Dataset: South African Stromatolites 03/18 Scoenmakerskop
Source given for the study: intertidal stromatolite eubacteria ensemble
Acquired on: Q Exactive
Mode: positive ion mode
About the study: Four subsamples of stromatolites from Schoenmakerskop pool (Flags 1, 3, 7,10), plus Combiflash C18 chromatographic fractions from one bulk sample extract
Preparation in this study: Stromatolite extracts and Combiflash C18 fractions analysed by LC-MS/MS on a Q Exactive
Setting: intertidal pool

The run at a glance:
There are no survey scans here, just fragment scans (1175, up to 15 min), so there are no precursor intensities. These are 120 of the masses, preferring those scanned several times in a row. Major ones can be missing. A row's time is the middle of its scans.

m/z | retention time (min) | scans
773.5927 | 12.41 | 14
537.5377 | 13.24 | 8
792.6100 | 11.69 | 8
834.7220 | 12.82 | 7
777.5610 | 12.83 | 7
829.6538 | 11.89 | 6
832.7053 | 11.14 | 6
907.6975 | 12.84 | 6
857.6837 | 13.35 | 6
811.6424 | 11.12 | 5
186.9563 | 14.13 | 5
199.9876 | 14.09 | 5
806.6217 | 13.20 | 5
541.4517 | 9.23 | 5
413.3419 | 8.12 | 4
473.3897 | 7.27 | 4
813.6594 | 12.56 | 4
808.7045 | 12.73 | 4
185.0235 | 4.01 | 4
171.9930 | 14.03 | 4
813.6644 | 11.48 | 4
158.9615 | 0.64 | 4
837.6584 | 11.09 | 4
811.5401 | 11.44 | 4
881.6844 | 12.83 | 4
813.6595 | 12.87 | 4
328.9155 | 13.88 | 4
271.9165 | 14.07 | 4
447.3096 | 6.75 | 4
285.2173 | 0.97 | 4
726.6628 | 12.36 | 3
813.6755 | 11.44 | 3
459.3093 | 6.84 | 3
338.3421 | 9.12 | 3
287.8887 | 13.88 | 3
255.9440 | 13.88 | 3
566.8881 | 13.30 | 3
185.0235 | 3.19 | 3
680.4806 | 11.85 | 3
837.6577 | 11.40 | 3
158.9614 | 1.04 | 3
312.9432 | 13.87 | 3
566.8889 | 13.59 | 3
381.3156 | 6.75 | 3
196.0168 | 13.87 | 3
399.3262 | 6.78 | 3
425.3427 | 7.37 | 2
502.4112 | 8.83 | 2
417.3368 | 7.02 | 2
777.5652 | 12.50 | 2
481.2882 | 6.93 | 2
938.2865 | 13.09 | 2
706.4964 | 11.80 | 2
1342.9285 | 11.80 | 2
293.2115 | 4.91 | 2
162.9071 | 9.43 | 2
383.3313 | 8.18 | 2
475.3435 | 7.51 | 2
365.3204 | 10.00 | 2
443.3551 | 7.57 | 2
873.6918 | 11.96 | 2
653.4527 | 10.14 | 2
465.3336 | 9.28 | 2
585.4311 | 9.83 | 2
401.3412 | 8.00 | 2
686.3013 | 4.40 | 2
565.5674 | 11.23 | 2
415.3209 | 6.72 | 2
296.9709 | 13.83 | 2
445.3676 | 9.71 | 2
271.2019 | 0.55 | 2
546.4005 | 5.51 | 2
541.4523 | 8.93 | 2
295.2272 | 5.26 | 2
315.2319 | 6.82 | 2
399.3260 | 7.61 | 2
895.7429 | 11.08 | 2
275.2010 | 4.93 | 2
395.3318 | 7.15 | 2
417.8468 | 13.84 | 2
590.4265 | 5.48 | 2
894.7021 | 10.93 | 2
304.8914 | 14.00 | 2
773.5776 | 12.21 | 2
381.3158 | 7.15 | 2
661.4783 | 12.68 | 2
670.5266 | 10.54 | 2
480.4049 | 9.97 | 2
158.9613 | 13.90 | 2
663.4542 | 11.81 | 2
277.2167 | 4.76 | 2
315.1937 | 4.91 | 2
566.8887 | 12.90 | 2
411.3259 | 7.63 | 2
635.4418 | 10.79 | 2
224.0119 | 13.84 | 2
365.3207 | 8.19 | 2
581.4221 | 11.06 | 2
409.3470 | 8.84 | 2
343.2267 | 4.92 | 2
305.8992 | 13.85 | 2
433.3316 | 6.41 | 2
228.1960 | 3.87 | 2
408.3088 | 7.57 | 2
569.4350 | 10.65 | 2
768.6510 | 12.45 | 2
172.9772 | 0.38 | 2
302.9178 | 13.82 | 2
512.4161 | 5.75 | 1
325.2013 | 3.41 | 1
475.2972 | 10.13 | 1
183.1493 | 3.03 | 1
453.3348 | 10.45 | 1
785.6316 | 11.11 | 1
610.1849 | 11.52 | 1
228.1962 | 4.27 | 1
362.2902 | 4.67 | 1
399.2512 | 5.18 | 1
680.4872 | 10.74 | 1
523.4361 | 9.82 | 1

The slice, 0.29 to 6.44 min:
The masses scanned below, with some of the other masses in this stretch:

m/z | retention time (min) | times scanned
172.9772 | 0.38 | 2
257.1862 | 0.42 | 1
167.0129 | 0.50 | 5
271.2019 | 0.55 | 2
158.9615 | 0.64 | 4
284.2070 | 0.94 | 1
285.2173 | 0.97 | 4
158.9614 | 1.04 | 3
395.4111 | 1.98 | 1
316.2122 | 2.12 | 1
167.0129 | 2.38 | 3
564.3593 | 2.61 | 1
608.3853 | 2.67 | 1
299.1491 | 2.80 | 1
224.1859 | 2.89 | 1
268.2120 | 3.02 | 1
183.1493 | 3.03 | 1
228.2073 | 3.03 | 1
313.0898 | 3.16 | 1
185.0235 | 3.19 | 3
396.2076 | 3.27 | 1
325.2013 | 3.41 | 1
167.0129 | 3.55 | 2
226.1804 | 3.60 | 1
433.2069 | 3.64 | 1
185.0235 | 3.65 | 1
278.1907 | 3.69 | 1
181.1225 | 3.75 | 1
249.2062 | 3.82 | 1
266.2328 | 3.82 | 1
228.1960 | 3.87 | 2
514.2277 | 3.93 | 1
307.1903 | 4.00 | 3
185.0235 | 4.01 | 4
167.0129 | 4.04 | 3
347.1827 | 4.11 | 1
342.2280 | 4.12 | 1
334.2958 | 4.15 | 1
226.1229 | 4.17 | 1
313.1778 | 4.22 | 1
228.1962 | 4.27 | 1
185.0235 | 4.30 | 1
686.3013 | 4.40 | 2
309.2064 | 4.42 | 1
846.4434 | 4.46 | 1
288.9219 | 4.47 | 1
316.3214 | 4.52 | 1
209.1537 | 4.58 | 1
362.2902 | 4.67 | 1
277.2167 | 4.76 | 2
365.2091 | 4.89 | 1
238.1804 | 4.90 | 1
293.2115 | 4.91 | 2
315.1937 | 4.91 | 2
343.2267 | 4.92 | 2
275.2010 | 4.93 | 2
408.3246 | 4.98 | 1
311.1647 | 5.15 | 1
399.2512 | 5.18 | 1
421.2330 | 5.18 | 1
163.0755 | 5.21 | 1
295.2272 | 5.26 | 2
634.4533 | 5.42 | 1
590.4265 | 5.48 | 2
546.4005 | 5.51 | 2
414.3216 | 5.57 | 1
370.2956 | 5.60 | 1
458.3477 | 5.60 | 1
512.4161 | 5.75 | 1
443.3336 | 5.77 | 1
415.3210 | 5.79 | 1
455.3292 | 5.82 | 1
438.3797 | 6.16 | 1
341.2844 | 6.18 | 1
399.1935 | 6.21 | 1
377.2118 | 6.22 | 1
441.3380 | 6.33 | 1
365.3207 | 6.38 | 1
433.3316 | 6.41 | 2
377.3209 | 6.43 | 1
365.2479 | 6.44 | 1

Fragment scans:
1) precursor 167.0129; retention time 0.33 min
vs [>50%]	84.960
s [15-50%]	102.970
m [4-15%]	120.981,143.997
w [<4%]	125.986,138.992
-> Likely inorganic or metal-containing ion. Confidence 0.80.

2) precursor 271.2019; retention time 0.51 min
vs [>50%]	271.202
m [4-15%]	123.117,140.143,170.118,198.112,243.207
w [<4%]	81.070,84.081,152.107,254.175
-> Fragments: 254.175 C14H24NO3+, 243.207 C13H27N2O2+, 198.112 C10H16NO3+, 170.118 C9H16NO2+, 140.143 C9H18N+, 123.117 C9H15+. Likely formula C14H26N2O3 ([M+H]+, ion C14H27N2O3+). Confidence 0.95.
Ranked candidates for C14H26N2O3 [M+H]+:
0.16 CC1(C)CC(N(C=O)CCCC(=O)O)CC(C)(C)N1 (in silico)
0.05 CC1(C)CC(NC(=O)CCCC(=O)O)CC(C)(C)N1
0.79 not listed

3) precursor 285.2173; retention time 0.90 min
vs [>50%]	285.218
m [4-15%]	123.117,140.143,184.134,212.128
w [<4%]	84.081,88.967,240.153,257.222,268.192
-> Assigned ions: 268.192 C15H26NO3+, 257.222 C14H29N2O2+, 212.128 C11H18NO3+, 184.134 C10H18NO2+, 140.143 C9H18N+, 123.117 C9H15+. Best ion formula, uncertain: C15H29N2O3+. Confidence 0.81.

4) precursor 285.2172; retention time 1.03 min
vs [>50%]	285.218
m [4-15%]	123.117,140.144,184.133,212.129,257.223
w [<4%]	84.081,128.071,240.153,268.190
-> Assigned product ions: 184.133 C10H18NO2+, 123.117 C9H15+. Best ion formula, uncertain: C15H29N2O3+. Confidence 0.81.

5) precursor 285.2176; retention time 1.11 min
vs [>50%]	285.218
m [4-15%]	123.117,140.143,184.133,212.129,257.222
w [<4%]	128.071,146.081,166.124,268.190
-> Assigned product ions: 212.129 C11H18NO3+, 184.133 C10H18NO2+, 140.143 C9H18N+, 123.117 C9H15+. Best ion formula, uncertain: C15H29N2O3+. Confidence 0.81.

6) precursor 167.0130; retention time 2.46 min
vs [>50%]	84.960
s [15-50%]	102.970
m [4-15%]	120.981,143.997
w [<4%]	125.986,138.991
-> Likely inorganic or metal-containing ion. Confidence 0.80.

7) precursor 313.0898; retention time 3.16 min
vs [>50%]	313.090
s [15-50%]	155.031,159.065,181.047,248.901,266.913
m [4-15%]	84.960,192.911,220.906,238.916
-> Precursor loses C5H8O4 to 181.047. Best ion formula, uncertain: C12H18NaO8+.

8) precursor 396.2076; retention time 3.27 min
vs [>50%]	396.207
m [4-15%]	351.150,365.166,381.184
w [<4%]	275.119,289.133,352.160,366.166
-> Precursor loses CH5N to 365.166, C2H7N to 351.150. Best ion formula, uncertain: C26H26N3O+. Confidence 0.78.

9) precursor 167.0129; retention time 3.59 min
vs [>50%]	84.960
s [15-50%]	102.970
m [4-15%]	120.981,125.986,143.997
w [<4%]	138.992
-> Likely inorganic or metal-containing ion. Confidence 0.80.

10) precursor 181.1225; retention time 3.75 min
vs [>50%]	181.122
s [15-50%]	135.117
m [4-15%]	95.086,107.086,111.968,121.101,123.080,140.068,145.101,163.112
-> Precursor loses H2O to 163.112, 2 H2O to 145.101, CH2O2 to 135.117, C2H4O2 to 121.101. Tentatively Dihydroactinidiolide, CC1(C)CCCC2(C)OC(=O)C=C12 (C11H16O2, [M+H]+). Confidence 0.66. Class: Benzofurans.
Ranked candidates for C11H16O2 [M+H]+:
0.66 Dihydroactinidiolide, CC1(C)CCCC2(C)OC(=O)C=C12
0.34 not listed

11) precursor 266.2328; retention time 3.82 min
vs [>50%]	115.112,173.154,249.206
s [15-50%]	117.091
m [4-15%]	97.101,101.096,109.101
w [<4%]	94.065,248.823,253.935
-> Precursor loses NH3 to 249.206. Fragments: 249.206 C13H29O4+, 173.154 C10H21O2+, 117.091 C6H13O2+, 115.112 C7H15O+, 109.101 C8H13+, 97.101 C7H13+. Tentatively Tri(propylene glycol) butyl ether, CCCCOCC(C)OCC(C)OCC(C)O (C13H28O4, [M+NH4]+). Confidence 0.58. Class: Organooxygen compounds.
Ranked candidates for C13H28O4 [M+NH4]+:
0.58 Tri(propylene glycol) butyl ether, CCCCOCC(C)OCC(C)OCC(C)O
0.08 3-[3-(3-butoxypropoxy)propoxy]propan-1-ol, CCCCOCCCOCCCOCCCO
0.34 not listed

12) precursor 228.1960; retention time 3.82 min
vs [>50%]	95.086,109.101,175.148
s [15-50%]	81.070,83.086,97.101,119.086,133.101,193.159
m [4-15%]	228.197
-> The ion is C13H26NO2+. Confidence 1.00. Class: Fatty Acyls.

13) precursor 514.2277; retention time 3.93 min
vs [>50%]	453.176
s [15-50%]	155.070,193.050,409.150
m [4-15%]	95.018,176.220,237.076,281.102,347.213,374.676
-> Fragments with one fitting formula: 155.070 C8H11O3+. Candidate ion formulas, none certain: C24H36NO11+ 0.19. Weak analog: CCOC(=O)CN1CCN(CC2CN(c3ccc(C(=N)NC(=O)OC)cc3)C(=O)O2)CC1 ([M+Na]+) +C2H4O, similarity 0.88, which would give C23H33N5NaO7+.

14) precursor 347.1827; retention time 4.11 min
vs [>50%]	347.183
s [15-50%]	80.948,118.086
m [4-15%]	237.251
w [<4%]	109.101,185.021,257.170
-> The ion is C18H28NaO5+. Another ion of the same compound would help confirm this.

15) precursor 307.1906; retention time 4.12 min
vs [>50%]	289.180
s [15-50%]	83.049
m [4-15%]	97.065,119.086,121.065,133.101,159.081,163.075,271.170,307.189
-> Fragment formulas: 289.180 C18H25O3+, 271.170 C18H23O2+, 83.049 C5H7O+. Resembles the [M+H]+ spectrum of 14 alpha-hydroxytestosterone (CC12CCC(=O)C=C1CCC1C2CCC2(C)C(O)CCC12O, m/z 305.2111); the precursor differs by +O -CH2. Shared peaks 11, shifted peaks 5. That gives C18H26O4 ([M+H]+). The link is tentative.

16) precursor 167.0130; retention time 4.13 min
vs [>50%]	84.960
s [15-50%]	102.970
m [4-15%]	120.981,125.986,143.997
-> Likely inorganic or metal-containing ion. Confidence 0.80.

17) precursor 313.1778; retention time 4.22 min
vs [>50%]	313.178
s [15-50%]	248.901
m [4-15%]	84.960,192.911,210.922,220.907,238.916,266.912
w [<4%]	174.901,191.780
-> The ion is C18H26NaO3+. Another ion of the same compound would help confirm this.

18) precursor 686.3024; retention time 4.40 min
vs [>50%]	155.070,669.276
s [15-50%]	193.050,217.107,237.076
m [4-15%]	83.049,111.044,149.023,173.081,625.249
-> Likely formula C32H44O15 ([M+NH4]+, ion C32H48NO15+). Confidence 0.88. Class: Carboxylic acids and derivatives.
Ranked candidates for C32H44O15 [M+NH4]+:
0.06 O=C1CCCCC(=O)OCCOCCOC(=O)c2ccc(cc2)C(=O)OCCOCCOC(=O)CCCCC(=O)OCCOCCO1 (in silico)
0.05 O=C1CCCCC(=O)OCCOCCOC(=O)c2ccccc2C(=O)OCCOCCOC(=O)CCCCC(=O)OCCOCCO1 (in silico)
0.04 O=C1CCCCC(=O)OCCOCCOC(=O)c2cccc(c2)C(=O)OCCOCCOC(=O)CCCCC(=O)OCCOCCO1 (in silico)
0.85 not listed

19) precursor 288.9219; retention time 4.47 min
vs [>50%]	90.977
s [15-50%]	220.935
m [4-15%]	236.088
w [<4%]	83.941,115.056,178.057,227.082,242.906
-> Likely inorganic or metal-containing ion. Confidence 0.80.

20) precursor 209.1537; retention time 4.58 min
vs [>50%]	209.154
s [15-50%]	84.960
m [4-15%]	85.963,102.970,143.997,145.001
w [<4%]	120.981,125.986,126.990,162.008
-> Best ion formula, uncertain: C13H21O2+. Another ion of the same compound would help confirm this.

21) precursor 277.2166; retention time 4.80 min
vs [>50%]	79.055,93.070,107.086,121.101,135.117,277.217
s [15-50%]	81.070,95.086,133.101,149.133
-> The ion is C18H29O2+. Confidence 1.00.

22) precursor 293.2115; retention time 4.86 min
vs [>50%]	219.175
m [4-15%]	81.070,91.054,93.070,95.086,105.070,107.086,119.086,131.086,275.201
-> The ion is C18H29O3+. Confidence 1.00.

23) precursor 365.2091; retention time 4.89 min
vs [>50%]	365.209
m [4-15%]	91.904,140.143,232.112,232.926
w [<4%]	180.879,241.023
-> The ion is C22H30NaO3+. Another ion of the same compound would help confirm this.

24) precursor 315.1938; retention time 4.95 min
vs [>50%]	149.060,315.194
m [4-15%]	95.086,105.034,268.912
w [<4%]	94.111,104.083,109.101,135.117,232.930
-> Best ion formula, uncertain: C18H28NaO3+. Confidence 0.66.
Ranked candidates for C18H28O3 [M+Na]+:
0.51 2-nonoxyethyl benzoate, CCCCCCCCCOCCOC(=O)c1ccccc1
0.49 not listed

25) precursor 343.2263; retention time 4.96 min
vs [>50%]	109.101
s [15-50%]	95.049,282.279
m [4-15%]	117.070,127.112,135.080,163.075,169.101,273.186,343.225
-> The ion is C22H31O3+. Confidence 1.00.

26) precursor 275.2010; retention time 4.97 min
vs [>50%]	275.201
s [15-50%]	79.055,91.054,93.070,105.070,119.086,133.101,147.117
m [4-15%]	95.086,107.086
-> The ion is C18H27O2+. Confidence 1.00. Class: Fatty Acyls.

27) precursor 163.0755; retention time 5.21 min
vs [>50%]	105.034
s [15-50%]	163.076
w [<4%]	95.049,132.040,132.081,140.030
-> Likely formula C10H10O2 ([M+H]+, ion C10H11O2+). Confidence 0.87.

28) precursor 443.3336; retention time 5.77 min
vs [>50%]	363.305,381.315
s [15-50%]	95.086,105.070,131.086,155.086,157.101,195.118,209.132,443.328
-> Fragments with one fitting formula: 157.101 C12H13+, 155.086 C12H11+, 131.086 C10H11+, 105.070 C8H9+, 95.086 C7H11+.

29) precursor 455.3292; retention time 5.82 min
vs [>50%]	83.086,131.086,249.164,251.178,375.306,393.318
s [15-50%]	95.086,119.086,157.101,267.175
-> Fragments with one fitting formula: 157.101 C12H13+, 131.086 C10H11+, 119.086 C9H11+, 95.086 C7H11+, 83.086 C6H11+.

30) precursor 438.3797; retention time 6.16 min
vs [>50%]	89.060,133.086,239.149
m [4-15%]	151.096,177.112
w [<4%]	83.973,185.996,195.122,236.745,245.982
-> Peaks explained: 239.149 C10H23O6+, 151.096 C6H15O4+. Likely formula C23H48O6 ([M+NH4]+, ion C23H52NO6+). Confidence 0.89. Class: Organooxygen compounds.
Ranked candidates for C23H48O6 [M+NH4]+:
0.20 2-[2-[2-[2-(2-tridecoxyethoxy)ethoxy]ethoxy]ethoxy]ethanol, CCCCCCCCCCCCCOCCOCCOCCOCCOCCO
0.11 CCCCCCCCCCCC(C)OCCOCCOCCOCCOCCO (in silico)
0.69 not listed

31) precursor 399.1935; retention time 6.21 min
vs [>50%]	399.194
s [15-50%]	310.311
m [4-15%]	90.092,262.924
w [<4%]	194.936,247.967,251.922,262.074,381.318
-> Best ion formula, uncertain: C25H28NaO3+. Another ion of the same compound would help confirm this.

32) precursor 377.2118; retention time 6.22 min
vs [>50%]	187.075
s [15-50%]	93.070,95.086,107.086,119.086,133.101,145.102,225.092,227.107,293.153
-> Best ion formula, uncertain: C25H29O3+. Confidence 0.78.

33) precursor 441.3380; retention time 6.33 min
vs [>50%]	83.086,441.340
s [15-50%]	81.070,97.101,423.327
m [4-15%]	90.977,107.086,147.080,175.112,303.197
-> Precursor loses H2O to 423.327. Fragments with one fitting formula: 107.086 C8H11+, 97.101 C7H13+, 83.086 C6H11+, 81.070 C6H9+. Candidate ion formulas, none certain: C29H45O3+ 0.89. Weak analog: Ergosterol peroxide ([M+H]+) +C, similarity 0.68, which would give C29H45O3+.

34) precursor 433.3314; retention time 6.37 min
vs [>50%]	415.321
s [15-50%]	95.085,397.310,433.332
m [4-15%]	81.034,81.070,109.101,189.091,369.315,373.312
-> The ion is C27H45O4+. Confidence 0.99. Class: Steroids and steroid derivatives.
Ranked candidates for C27H44O4 [M+H]+:
0.07 CC(C)CCCC(C)C1CCC2C3=CC(O)C45CC(O)CCC4(C)C3(CCC21C)OO5
0.04 3beta,5alpha,9alpha-trihydroxycholest-7-en-6-one, CC(C)CCCC(C)C1CCC2C3=CC(=O)C4(O)CC(O)CCC4(C)C3(O)CCC21C
0.04 CC(C)CCCC(C)C1CCC2C3C4OCC5(CCC(O)CC5(O)C4=O)C3CCC12C
0.04 CC(C)CCCC(C)C1CCC2(O)C3=CC(=O)C4CC(O)C(O)CC4(C)C3CCC12C
0.81 not listed

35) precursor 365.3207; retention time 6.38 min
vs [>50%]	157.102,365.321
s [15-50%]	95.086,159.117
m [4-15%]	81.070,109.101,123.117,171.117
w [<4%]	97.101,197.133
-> Best ion formula, uncertain: C27H41+. Confidence 0.78.

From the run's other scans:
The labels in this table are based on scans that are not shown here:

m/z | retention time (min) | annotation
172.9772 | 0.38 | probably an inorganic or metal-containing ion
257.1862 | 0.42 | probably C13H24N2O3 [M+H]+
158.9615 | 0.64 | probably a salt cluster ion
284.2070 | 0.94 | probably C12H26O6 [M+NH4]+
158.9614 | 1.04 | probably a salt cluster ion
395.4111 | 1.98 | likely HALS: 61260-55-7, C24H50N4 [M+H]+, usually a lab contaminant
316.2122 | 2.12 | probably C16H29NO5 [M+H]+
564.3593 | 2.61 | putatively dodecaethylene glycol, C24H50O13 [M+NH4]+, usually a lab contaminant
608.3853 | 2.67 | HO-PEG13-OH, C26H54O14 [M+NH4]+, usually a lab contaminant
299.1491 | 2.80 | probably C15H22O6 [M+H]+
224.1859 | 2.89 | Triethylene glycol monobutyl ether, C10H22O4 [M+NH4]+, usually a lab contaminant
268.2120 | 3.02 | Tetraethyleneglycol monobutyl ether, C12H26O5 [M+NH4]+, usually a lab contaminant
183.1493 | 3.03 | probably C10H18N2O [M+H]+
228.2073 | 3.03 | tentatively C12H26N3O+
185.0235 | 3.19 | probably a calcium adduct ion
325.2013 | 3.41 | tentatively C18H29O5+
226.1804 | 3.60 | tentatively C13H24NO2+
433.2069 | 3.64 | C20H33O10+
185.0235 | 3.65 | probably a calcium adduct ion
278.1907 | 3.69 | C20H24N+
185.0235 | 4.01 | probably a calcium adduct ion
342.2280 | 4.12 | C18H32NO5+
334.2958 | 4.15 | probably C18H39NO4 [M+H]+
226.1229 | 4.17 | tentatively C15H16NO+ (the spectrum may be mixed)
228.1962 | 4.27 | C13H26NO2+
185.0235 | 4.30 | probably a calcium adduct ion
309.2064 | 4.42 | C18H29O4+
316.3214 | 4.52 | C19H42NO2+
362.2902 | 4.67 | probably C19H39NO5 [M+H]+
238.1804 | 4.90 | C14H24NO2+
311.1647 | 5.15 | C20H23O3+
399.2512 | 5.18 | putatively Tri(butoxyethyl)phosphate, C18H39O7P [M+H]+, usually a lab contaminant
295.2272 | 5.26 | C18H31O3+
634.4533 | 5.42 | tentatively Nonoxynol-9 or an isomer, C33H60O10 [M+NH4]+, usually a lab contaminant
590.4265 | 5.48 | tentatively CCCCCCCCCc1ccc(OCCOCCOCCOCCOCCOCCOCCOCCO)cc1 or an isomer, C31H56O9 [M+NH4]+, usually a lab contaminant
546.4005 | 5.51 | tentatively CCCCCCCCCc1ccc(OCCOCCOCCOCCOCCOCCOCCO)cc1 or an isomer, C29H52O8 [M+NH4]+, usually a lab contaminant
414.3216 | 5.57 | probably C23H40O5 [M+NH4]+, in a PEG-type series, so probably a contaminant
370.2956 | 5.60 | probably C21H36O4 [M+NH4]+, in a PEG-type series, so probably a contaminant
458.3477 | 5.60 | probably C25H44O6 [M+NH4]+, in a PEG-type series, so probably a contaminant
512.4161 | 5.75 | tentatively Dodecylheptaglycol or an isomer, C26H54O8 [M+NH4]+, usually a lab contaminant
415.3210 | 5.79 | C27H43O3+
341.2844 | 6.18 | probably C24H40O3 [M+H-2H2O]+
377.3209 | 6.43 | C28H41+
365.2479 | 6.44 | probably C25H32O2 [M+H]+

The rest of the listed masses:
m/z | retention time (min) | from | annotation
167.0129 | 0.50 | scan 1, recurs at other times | probably an inorganic or metal-containing ion (perhaps background, or a peak's tail)
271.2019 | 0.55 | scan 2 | probably C14H26N2O3 [M+H]+
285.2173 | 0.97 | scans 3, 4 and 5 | tentatively C15H29N2O3+
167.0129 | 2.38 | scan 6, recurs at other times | probably an inorganic or metal-containing ion (perhaps background, or a peak's tail)
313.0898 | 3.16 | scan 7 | tentatively C12H18NaO8+
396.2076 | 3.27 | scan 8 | tentatively C26H26N3O+
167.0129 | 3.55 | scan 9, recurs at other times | probably an inorganic or metal-containing ion (perhaps background, or a peak's tail)
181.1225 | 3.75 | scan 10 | tentatively Dihydroactinidiolide, C11H16O2 [M+H]+
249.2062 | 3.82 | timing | probably [M+H]+ of the molecule that gives 266.2328 (tentatively Tri(propylene glycol) butyl ether), usually a lab contaminant
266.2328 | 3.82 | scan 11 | tentatively Tri(propylene glycol) butyl ether, C13H28O4 [M+NH4]+, usually a lab contaminant
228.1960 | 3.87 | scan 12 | C13H26NO2+
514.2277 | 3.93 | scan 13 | unlabelled
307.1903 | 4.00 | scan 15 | probably C18H26O4 [M+H]+
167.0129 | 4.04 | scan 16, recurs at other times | probably an inorganic or metal-containing ion (perhaps background, or a peak's tail)
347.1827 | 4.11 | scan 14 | probably C18H28NaO5+
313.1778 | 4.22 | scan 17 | probably C18H26NaO3+
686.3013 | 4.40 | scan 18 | probably C32H44O15 [M+NH4]+
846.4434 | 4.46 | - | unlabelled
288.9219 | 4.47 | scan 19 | probably an inorganic or metal-containing ion
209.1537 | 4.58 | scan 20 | tentatively C13H21O2+
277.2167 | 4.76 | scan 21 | C18H29O2+
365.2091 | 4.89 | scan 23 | probably C22H30NaO3+
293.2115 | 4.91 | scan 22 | C18H29O3+
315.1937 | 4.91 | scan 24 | tentatively C18H28NaO3+
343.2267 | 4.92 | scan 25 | C22H31O3+
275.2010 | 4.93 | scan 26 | C18H27O2+
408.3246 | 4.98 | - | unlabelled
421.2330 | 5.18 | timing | probably [M+Na]+ of the molecule that gives 399.2512 (putatively Tri(butoxyethyl)phosphate), usually a lab contaminant
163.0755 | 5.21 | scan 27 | probably C10H10O2 [M+H]+
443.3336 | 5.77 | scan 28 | unlabelled
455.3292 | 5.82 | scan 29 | unlabelled
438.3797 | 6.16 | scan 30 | probably C23H48O6 [M+NH4]+
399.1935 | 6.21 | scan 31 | tentatively C25H28NaO3+
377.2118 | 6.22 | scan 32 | tentatively C25H29O3+
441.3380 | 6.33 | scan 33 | unlabelled
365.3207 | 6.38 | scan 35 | tentatively C27H41+
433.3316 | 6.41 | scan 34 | C27H45O4+

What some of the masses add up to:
- At 3.82 min, 2 masses probably come from one molecule, tentatively Tri(propylene glycol) butyl ether (C13H28O4), usually a lab contaminant: 266.2328 [M+NH4]+ and 249.2062 [M+H]+.
- At 5.18 min, 2 masses probably come from one molecule, putatively Tri(butoxyethyl)phosphate (C18H39O7P), usually a lab contaminant: 399.2512 [M+H]+ and 421.2330 [M+Na]+.